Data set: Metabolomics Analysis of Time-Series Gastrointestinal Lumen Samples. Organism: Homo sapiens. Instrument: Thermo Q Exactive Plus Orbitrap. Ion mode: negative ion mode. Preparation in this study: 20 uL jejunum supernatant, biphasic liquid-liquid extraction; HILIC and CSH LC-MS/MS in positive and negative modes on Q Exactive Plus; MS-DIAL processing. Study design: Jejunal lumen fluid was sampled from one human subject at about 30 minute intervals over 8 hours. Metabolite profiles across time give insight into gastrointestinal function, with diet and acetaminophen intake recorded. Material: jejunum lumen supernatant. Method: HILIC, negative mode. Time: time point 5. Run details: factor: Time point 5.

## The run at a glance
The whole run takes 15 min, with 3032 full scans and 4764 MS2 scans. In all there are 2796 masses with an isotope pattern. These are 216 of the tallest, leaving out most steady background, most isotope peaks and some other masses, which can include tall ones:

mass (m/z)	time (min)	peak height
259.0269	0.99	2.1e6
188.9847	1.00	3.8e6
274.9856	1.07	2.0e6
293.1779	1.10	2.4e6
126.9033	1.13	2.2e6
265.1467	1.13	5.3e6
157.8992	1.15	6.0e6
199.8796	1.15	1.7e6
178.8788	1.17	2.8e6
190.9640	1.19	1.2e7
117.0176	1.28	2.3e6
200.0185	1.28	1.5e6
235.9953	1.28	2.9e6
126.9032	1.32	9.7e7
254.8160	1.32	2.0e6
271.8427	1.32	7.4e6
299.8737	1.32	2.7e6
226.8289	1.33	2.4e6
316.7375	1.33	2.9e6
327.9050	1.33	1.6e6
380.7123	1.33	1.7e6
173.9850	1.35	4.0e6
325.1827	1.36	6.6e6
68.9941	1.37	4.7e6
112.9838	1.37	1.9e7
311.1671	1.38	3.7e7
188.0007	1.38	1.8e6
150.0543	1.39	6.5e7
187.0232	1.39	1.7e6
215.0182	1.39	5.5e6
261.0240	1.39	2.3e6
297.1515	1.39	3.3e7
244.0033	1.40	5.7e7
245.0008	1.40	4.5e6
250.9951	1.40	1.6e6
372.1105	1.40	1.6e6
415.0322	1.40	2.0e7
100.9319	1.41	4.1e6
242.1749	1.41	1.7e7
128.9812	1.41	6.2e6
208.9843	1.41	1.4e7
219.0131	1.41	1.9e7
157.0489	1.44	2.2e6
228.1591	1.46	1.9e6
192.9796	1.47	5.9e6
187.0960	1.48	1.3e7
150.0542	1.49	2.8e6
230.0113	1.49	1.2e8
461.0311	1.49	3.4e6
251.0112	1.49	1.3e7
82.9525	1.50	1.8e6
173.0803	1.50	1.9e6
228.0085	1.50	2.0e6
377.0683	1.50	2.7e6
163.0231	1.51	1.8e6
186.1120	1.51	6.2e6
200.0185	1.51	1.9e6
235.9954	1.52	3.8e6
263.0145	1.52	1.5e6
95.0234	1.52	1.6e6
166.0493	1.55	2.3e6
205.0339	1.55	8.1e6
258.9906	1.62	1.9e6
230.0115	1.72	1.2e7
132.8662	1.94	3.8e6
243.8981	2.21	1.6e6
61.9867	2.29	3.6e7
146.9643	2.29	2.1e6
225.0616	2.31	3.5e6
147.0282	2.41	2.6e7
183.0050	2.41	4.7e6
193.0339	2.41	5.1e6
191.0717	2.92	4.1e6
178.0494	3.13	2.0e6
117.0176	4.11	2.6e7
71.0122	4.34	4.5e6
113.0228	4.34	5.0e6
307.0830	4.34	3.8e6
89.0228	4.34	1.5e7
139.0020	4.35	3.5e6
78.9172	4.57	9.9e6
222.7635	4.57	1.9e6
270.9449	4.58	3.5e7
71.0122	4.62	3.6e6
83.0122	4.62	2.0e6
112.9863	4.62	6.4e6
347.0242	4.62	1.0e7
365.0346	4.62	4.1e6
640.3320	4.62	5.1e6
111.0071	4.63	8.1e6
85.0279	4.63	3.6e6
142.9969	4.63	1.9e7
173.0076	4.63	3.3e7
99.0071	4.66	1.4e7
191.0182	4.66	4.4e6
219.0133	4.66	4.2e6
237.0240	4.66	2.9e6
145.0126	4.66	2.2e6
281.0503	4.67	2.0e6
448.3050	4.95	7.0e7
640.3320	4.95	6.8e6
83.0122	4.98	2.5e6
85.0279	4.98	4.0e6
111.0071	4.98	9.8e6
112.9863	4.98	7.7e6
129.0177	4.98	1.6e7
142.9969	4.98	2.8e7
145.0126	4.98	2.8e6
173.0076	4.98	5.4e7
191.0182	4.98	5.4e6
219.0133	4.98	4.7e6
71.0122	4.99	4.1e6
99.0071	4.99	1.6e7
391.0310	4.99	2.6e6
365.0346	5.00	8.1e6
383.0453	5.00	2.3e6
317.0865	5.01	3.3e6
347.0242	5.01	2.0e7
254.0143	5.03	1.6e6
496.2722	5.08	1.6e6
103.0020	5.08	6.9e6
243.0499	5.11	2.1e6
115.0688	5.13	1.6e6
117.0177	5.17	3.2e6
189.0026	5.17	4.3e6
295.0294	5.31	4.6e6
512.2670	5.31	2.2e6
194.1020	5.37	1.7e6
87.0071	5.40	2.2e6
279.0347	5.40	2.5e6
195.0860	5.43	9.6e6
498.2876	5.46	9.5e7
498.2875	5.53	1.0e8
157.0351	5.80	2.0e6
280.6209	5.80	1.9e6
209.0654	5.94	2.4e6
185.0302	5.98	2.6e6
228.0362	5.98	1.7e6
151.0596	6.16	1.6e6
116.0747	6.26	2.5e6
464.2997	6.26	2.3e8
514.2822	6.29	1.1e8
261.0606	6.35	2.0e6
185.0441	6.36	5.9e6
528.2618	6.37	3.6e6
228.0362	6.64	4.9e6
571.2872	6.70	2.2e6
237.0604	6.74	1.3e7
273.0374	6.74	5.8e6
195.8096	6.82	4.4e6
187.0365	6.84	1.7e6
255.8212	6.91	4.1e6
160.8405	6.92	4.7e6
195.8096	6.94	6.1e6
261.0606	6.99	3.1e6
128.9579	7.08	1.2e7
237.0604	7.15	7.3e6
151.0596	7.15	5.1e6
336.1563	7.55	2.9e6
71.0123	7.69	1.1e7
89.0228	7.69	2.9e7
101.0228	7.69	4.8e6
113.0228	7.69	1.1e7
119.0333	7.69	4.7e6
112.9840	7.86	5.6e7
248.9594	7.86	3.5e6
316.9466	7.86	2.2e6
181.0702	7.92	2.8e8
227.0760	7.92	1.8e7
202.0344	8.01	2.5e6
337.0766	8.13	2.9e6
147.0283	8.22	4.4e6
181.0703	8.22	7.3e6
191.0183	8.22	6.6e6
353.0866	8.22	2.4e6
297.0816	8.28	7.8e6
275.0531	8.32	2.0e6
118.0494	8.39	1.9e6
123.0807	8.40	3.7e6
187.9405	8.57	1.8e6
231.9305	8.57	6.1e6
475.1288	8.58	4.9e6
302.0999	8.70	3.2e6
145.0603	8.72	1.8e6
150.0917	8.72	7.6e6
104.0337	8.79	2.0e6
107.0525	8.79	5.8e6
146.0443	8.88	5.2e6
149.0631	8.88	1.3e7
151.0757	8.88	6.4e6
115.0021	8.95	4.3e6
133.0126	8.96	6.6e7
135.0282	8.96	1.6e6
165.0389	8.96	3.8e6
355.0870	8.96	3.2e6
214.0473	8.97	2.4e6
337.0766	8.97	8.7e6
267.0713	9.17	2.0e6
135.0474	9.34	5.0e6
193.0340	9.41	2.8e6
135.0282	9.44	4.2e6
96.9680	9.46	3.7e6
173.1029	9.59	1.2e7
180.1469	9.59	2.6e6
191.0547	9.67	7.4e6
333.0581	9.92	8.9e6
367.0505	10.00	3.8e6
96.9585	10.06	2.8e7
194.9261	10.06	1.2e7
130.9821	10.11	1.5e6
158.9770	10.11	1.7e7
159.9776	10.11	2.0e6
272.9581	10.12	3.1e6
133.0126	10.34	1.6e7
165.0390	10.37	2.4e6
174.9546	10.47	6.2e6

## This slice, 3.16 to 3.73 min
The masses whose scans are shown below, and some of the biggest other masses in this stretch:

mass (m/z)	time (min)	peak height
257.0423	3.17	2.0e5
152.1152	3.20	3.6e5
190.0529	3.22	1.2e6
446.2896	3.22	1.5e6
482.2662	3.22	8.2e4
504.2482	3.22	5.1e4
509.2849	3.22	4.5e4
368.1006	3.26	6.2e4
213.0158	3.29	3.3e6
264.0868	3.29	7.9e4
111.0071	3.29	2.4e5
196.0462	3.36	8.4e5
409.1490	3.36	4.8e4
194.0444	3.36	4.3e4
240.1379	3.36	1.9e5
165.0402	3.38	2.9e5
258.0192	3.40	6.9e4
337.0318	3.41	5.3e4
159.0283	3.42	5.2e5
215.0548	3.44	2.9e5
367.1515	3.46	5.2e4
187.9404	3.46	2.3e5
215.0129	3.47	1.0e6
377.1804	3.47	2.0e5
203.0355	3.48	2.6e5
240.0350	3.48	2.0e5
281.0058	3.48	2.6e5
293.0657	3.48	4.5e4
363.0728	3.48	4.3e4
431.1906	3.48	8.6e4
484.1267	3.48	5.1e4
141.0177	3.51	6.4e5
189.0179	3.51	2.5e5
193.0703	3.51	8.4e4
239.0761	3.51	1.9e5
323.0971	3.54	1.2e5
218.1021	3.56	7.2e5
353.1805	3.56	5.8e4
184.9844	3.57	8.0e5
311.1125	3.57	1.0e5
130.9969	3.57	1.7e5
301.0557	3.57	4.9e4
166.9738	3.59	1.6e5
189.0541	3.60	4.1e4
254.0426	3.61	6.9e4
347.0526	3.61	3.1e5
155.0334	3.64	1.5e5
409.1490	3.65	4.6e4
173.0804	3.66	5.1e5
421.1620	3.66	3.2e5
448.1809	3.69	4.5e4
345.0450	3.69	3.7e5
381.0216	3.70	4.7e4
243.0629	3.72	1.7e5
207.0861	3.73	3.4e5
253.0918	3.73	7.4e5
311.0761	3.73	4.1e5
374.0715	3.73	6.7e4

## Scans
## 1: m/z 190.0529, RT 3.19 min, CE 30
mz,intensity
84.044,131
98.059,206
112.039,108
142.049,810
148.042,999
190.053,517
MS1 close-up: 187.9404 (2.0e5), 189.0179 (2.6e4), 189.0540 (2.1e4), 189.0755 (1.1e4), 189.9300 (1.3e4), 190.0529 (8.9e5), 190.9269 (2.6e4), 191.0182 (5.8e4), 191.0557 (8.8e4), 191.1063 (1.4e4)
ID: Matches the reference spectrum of N-acetyl-dl-methionine. Formula C7H13NO3S, ion [M-H]-, structure CSCCC(N=C(C)O)C(=O)O. (Organic acids and derivatives > Carboxylic acids and derivatives).
Assigned peaks:
- m/z 190.053 precursor
- m/z 148.042 C5H10NO2S- (loss of C2H2O)
- m/z 142.049 C6H8NO3- (loss of CH4S)
- m/z 112.039 C5H6NO2- (loss of C2H6OS)
- m/z 98.059 C5H8NO- (loss of C2H4O2S)
- m/z 84.044 C4H6NO-

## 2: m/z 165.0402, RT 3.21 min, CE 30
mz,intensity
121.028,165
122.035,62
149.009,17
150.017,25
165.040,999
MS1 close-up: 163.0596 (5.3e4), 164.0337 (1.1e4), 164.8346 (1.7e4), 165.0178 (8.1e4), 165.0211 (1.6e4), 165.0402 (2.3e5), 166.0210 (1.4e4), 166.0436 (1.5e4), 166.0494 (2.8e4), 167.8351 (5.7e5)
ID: Likely formula C6H6N4O2 ([M-H]-, ion C6H5N4O2-).
Assigned peaks:
- m/z 165.040 precursor
- m/z 122.035 C5H4N3O- (loss of HNCO)
Ranked candidates for C6H6N4O2 [M-H]-:
- 7-methylxanthine, Cn1cnc2nc(O)nc(O)c21 (0.27)
- 3-Methylxanthine, Cn1c(=O)[nH]c(=O)c2[nH]cnc21 (0.04)
- not listed (0.69)

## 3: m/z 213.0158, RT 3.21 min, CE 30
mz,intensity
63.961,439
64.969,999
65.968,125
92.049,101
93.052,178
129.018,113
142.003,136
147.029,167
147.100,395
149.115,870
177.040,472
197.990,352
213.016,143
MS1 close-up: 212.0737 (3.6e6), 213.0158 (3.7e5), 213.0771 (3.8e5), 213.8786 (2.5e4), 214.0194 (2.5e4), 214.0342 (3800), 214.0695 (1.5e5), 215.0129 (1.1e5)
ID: Ion formula C6H10ClO6-; adduct and structure open. This scan alone may not settle the call. The spectrum may be mixed.

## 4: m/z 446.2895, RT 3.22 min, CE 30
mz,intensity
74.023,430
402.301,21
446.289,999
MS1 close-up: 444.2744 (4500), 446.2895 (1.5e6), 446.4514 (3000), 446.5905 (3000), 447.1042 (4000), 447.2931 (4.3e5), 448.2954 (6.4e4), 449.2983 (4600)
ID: Ion formula probably C26H40NO5-.
Assigned peaks:
- m/z 446.289 precursor
- m/z 402.301 C25H40NO3- (loss of CO2)
- m/z 74.023 C2H4NO2-
Ranked candidates for C26H41NO5 [M-H]-:
- 7-oxo-glycolithocholate, CC(CCC(=O)NCC(=O)O)C1CCC2C3C(=O)CC4CC(O)CCC4(C)C3CCC12C (0.21)
- CC(CCC(=O)NCC(=O)O)C1CCC2C3CCC4CC(=O)CCC4(C)C3CC(O)C12C (in silico) (0.04)
- not listed (0.75)

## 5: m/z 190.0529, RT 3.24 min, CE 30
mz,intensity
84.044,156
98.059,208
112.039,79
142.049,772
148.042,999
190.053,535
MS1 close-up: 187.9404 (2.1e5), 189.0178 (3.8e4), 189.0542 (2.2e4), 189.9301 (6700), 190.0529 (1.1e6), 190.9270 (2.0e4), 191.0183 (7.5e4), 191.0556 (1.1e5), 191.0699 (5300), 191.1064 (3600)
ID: Level 2: N-acetyl-dl-methionine | C7H13NO3S | [M-H]- | CSCCC(N=C(C)O)C(=O)O. Class: Organic acids and derivatives > Carboxylic acids and derivatives.
Assigned peaks:
- m/z 190.053 precursor
- m/z 148.042 C5H10NO2S- (loss of C2H2O)
- m/z 142.049 C6H8NO3- (loss of CH4S)
- m/z 112.039 C5H6NO2- (loss of C2H6OS)
- m/z 98.059 C5H8NO- (loss of C2H4O2S)
- m/z 84.044 C4H6NO-

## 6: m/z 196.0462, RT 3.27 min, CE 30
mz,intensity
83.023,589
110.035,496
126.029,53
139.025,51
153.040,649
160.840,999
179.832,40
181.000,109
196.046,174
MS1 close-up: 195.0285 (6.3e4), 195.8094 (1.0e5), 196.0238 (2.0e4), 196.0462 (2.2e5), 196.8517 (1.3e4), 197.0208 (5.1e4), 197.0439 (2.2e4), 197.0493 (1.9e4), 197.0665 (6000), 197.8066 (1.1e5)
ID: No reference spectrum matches. No formula scored well. Losses from the precursor: HNCO to 153.040. By mass alone: 83.023 C3H3N2O-.

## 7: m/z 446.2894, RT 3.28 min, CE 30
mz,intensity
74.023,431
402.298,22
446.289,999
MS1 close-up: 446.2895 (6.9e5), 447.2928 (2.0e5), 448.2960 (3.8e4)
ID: Ion formula probably C26H40NO5-.
Assigned peaks:
- m/z 446.289 precursor
- m/z 402.298 C25H40NO3- (loss of CO2)
- m/z 74.023 C2H4NO2-
Ranked candidates for C26H41NO5 [M-H]-:
- 7-oxo-glycolithocholate, CC(CCC(=O)NCC(=O)O)C1CCC2C3C(=O)CC4CC(O)CCC4(C)C3CCC12C (0.21)
- CC(CCC(=O)NCC(=O)O)C1CCC2C3CCC4CC(=O)CCC4(C)C3CC(O)C12C (in silico) (0.04)
- not listed (0.75)

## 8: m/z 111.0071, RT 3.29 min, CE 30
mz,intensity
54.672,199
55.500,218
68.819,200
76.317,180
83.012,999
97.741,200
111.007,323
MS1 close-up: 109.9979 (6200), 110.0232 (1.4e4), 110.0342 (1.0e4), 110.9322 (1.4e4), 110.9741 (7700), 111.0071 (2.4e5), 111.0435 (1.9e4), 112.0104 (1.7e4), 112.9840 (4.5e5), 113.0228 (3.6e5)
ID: Ion formula C5H3O3-; adduct and structure open. May be an in-source fragment.
Assigned peaks:
- m/z 111.007 precursor
- m/z 83.012 C4H3O2- (loss of CO)

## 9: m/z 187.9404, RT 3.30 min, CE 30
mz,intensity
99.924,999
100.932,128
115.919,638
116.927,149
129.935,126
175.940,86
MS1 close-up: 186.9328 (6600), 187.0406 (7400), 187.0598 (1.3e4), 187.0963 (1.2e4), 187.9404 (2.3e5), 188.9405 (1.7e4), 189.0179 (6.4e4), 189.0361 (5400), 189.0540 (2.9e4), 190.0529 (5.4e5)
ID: Likely inorganic or metal-containing ion.

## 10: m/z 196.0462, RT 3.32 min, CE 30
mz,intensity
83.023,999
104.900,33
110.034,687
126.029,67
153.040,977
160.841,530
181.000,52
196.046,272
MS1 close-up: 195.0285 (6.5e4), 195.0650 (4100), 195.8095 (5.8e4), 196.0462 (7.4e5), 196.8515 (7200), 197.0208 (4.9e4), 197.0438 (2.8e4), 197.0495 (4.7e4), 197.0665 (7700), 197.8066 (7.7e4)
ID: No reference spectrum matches. Tentative formulas, best first: C6H6N5O3- 0.87. If right, neutral C6H7N5O3, [M-H]-. Assuming C6H6N5O3-: peaks explained: 153.040 C5H5N4O2-, 126.029 C4H4N3O2-, 110.034 C4H4N3O-, 83.023 C3H3N2O-. Losses from the precursor: HNCO to 153.040.

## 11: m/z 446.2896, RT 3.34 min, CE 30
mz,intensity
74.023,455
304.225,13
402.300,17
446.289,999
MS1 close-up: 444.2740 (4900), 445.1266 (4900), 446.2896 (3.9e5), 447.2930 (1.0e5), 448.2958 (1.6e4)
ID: Likely formula C26H41NO5 ([M-H]-, ion C26H40NO5-). Likely class: Steroids and steroid derivatives.
Assigned peaks:
- m/z 446.289 precursor
- m/z 74.023 C2H4NO2-

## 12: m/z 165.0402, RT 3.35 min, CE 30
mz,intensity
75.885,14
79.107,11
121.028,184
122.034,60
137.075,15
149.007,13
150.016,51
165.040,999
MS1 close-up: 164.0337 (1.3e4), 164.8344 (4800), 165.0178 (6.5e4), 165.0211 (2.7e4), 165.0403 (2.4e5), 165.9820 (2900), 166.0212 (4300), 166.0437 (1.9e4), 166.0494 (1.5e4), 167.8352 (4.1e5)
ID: Likely formula C6H6N4O2 ([M-H]-, ion C6H5N4O2-).
Assigned peaks:
- m/z 165.040 precursor
- m/z 122.034 C5H4N3O- (loss of HNCO)
Ranked candidates for C6H6N4O2 [M-H]-:
- 7-methylxanthine, Cn1cnc2nc(O)nc(O)c21 (0.26)
- 3-Methylxanthine, Cn1c(=O)[nH]c(=O)c2[nH]cnc21 (0.04)
- not listed (0.70)

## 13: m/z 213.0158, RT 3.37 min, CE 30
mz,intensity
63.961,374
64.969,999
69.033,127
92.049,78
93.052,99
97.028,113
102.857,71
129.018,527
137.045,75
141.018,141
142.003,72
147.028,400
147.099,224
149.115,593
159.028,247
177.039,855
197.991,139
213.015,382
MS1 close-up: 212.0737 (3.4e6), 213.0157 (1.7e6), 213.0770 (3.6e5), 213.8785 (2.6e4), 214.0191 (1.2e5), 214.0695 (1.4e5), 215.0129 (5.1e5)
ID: Ion formula C6H10ClO6-; adduct and structure open.
Assigned peaks:
- m/z 213.015 precursor
- m/z 177.039 C6H9O6- (loss of HCl)
- m/z 159.028 C6H7O5-
- m/z 147.028 C5H7O5- (loss of CH3ClO)
- m/z 141.018 C6H5O4-
- m/z 137.045 C4H9O5- (loss of C2HClO)
- m/z 129.018 C5H5O4-
- m/z 97.028 C5H5O2-
- m/z 69.033 C4H5O-
Ranked candidates:
- Glucono-1,5-lactone, O=C1OC(CO)C(O)C(O)C1O as [M+Cl]- (0.08)
- 1-chlorocyclohexane-1,2,3,4,5,6-hexol, OC1C(O)C(O)C(O)(Cl)C(O)C1O as [M-H]- (0.07)
- myo-inosose-5, O=C1C(O)C(O)C(O)C(O)C1O as [M+Cl]- (0.04)
- not listed (0.81)

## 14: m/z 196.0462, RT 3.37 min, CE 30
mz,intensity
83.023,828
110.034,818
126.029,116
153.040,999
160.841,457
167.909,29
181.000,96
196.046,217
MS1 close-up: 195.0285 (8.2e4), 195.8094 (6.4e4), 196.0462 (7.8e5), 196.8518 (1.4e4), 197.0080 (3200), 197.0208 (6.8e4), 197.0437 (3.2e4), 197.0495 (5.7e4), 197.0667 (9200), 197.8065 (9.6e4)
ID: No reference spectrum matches. Tentative formulas, best first: C6H6N5O3- 0.88. If right, neutral C6H7N5O3, [M-H]-. Assuming C6H6N5O3-: peaks explained: 153.040 C5H5N4O2-, 126.029 C4H4N3O2-, 110.034 C4H4N3O-, 83.023 C3H3N2O-. Losses from the precursor: HNCO to 153.040.

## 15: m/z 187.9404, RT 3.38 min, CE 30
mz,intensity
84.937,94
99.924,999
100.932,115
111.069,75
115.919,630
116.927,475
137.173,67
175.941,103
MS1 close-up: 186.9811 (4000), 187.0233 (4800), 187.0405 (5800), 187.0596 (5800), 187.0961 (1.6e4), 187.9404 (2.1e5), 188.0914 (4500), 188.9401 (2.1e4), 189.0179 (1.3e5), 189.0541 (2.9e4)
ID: Likely inorganic or metal-containing ion.

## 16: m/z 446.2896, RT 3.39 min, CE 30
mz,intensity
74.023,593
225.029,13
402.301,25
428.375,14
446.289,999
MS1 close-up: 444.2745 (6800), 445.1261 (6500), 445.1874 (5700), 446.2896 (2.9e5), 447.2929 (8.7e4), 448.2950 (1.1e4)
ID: Ion formula probably C26H40NO5-. Likely class: Steroids and steroid derivatives.
Assigned peaks:
- m/z 446.289 precursor
- m/z 402.301 C25H40NO3- (loss of CO2)
- m/z 74.023 C2H4NO2-
Ranked candidates for C26H41NO5 [M-H]-:
- 7-oxo-glycolithocholate, CC(CCC(=O)NCC(=O)O)C1CCC2C3C(=O)CC4CC(O)CCC4(C)C3CCC12C (0.09)
- CC(CCC(=O)NCC(=O)O)C1CCC2C3C(O)CC4CC(=O)CCC4(C)C3CCC12C (in silico) (0.07)
- not listed (0.84)

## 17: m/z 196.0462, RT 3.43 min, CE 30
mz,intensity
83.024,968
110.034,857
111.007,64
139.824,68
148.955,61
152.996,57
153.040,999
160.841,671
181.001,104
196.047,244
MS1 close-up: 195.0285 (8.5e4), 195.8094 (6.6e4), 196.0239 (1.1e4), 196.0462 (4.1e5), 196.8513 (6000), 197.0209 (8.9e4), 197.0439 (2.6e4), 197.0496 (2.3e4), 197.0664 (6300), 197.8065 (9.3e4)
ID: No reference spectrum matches. Tentative formulas, best first: C6H6N5O3- 0.88. If right, neutral C6H7N5O3, [M-H]-. Assuming C6H6N5O3-: fragment formulas: 153.040 C5H5N4O2-, 110.034 C4H4N3O-, 83.024 C3H3N2O-. Losses from the precursor: HNCO to 153.040.

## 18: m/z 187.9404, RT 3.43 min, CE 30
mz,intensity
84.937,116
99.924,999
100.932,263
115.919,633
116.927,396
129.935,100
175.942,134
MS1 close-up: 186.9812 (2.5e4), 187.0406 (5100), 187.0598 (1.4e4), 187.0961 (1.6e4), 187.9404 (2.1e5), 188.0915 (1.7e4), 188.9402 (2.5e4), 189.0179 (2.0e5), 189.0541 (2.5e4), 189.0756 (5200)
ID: Likely inorganic or metal-containing ion.

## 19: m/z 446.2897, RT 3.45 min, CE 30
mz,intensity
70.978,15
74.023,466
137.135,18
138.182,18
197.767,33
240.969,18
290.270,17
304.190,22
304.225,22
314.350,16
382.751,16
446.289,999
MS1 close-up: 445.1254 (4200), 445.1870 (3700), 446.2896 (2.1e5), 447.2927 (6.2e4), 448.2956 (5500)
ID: Likely formula C26H41NO5 ([M-H]-, ion C26H40NO5-). This scan alone may not settle the call.
Assigned peaks:
- m/z 446.289 precursor
- m/z 304.225 C19H30NO2-
- m/z 304.190 C18H26NO3-
- m/z 74.023 C2H4NO2-

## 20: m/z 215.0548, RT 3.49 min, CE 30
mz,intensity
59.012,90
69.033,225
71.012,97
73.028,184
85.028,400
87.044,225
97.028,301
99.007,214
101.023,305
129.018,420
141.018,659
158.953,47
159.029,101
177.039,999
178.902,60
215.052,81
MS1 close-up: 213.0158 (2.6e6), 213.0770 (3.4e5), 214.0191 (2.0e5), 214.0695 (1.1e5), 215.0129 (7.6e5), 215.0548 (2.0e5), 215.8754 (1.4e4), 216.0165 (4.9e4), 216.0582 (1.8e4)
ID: Ion formula C9H11O6-; adduct and structure open.
Assigned peaks:
- m/z 215.052 precursor
- m/z 177.039 C6H9O6- (loss of C3H2)
- m/z 159.029 C6H7O5- (loss of C3H4O)
- m/z 141.018 C6H5O4- (loss of C3H6O2)
- m/z 129.018 C5H5O4- (loss of C4H6O2)
- m/z 101.023 C4H5O3-
- m/z 99.007 C4H3O3-
- m/z 97.028 C5H5O2-
- m/z 87.044 C4H7O2-
- m/z 85.028 C4H5O2-
- m/z 73.028 C3H5O2-
- m/z 71.012 C3H3O2-
- m/z 69.033 C4H5O-
- m/z 59.012 C2H3O2-

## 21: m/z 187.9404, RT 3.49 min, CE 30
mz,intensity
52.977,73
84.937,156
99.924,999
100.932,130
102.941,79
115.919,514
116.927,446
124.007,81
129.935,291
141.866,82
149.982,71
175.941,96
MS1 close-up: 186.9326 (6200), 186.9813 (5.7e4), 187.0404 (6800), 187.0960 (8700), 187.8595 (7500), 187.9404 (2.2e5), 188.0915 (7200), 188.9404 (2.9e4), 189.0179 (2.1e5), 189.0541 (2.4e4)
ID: Likely inorganic or metal-containing ion.

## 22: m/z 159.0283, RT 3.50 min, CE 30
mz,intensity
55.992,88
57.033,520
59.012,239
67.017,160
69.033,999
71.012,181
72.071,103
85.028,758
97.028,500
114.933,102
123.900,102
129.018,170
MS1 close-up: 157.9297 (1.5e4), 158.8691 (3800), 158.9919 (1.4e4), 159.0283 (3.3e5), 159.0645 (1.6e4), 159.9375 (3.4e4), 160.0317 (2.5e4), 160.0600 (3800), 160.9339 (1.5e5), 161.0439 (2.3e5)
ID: Ion formula probably C6H7O5-.
Assigned peaks:
- m/z 129.018 C5H5O4- (loss of CH2O)
- m/z 97.028 C5H5O2- (loss of CH2O3)
- m/z 85.028 C4H5O2- (loss of C2H2O3)
- m/z 71.012 C3H3O2- (loss of C3H4O3)
- m/z 69.033 C4H5O- (loss of C2H2O4)
- m/z 67.017 C4H3O- (loss of C2H4O4)
- m/z 59.012 C2H3O2-
- m/z 57.033 C3H5O-

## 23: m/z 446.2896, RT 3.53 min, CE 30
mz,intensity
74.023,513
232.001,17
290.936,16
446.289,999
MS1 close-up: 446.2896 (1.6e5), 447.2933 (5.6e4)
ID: Ion formula probably C26H40NO5-.
Assigned peaks:
- m/z 446.289 precursor
- m/z 74.023 C2H4NO2-
Ranked candidates for C26H41NO5 [M-H]-:
- CC(CCC(=O)NCC(=O)O)C1CCC2C3CCC4CC(O)CCC4(C)C3CC(=O)C12C (in silico) (0.09)
- 7-oxo-glycolithocholate, CC(CCC(=O)NCC(=O)O)C1CCC2C3C(=O)CC4CC(O)CCC4(C)C3CCC12C (0.06)
- not listed (0.85)

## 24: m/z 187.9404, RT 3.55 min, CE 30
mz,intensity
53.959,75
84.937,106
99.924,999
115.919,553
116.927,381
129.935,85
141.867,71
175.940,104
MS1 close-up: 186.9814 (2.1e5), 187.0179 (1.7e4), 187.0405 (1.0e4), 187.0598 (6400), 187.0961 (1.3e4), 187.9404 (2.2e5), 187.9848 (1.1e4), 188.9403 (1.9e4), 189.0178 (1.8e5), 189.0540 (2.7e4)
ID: Likely inorganic or metal-containing ion.

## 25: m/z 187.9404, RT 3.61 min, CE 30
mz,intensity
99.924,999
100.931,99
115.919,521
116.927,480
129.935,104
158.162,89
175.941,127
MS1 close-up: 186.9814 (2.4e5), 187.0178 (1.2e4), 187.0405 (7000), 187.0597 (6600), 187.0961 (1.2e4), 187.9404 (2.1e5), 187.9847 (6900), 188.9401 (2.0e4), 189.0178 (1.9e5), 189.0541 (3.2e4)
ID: Likely inorganic or metal-containing ion.

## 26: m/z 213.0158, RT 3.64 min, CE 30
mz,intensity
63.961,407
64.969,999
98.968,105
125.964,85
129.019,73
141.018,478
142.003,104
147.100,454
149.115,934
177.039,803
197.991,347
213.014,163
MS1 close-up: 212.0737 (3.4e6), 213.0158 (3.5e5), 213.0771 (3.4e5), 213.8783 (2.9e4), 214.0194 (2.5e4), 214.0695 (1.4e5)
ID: Ion formula C6H10ClO6-; adduct and structure open. This scan alone may not settle the call.

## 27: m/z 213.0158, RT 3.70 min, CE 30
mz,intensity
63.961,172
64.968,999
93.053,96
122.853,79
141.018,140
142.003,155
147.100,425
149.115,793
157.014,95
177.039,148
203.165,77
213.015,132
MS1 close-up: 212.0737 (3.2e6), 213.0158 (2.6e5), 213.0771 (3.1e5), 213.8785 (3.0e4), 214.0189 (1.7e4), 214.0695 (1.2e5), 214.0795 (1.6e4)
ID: Ion formula C6H10ClO6-; adduct and structure open. This scan alone may not settle the call. The spectrum may be mixed.

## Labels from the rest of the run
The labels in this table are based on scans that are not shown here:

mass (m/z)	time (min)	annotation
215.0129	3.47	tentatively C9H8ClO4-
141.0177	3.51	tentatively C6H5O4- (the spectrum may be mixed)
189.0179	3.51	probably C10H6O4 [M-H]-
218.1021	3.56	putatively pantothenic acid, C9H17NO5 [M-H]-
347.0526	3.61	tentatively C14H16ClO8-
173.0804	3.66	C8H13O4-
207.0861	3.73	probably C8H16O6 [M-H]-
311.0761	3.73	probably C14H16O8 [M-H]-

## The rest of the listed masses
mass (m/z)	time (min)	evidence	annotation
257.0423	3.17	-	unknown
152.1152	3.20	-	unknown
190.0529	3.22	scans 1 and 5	putatively N-acetyl-dl-methionine, C7H13NO3S [M-H]-
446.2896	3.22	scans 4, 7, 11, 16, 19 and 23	probably C26H41NO5 [M-H]-
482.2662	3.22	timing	probably [M+Cl]- of the molecule that gives 446.2896 (C26H41NO5)
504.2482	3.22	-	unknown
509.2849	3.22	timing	probably [M+NO3]- of the molecule that gives 446.2896 (C26H41NO5)
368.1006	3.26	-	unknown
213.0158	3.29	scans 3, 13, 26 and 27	probably C6H10ClO6- (the spectrum may be mixed)
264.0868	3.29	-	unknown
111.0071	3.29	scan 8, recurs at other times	probably C5H3O3- (perhaps background, or a peak's tail)
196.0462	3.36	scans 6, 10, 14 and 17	unknown
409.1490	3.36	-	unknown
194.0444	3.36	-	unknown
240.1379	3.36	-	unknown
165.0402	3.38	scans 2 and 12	probably C6H6N4O2 [M-H]-
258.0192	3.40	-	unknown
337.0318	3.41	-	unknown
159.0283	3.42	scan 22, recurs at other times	tentatively C6H7O5- (perhaps background, or a peak's tail)
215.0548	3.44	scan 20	C9H11O6-
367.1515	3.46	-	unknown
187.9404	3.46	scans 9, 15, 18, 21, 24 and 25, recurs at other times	probably an inorganic or metal-containing ion (perhaps background, or a peak's tail)
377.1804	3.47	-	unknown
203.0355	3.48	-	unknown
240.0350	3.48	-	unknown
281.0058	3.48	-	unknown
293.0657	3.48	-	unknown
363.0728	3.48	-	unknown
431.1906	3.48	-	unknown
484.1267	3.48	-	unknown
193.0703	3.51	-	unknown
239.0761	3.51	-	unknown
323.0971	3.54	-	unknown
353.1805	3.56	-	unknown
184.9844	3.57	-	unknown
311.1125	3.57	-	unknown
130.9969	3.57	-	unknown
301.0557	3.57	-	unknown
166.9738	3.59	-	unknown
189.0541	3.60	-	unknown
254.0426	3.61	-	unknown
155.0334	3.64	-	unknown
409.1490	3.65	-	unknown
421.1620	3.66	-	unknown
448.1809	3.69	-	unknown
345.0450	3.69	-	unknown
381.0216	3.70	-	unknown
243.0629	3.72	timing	probably [M+Cl]- of the molecule that gives 207.0861 (C8H16O6)
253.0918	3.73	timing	probably [M+HCOO]- of the molecule that gives 207.0861 (C8H16O6)
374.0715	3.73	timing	probably [M+NO3]- of the molecule that gives 311.0761 (C14H16O8)

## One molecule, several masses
- At 3.22 min, 3 masses probably come from one molecule, C26H41NO5: 446.2896 [M-H]-, 482.2662 [M+Cl]- and 509.2849 [M+NO3]-.
- At 3.73 min, 2 masses probably come from one molecule, C14H16O8: 311.0761 [M-H]- and 374.0715 [M+NO3]-.
- At 3.73 min, 3 masses probably come from one molecule, C8H16O6: 207.0861 [M-H]-, 253.0918 [M+HCOO]- and 243.0629 [M+Cl]-.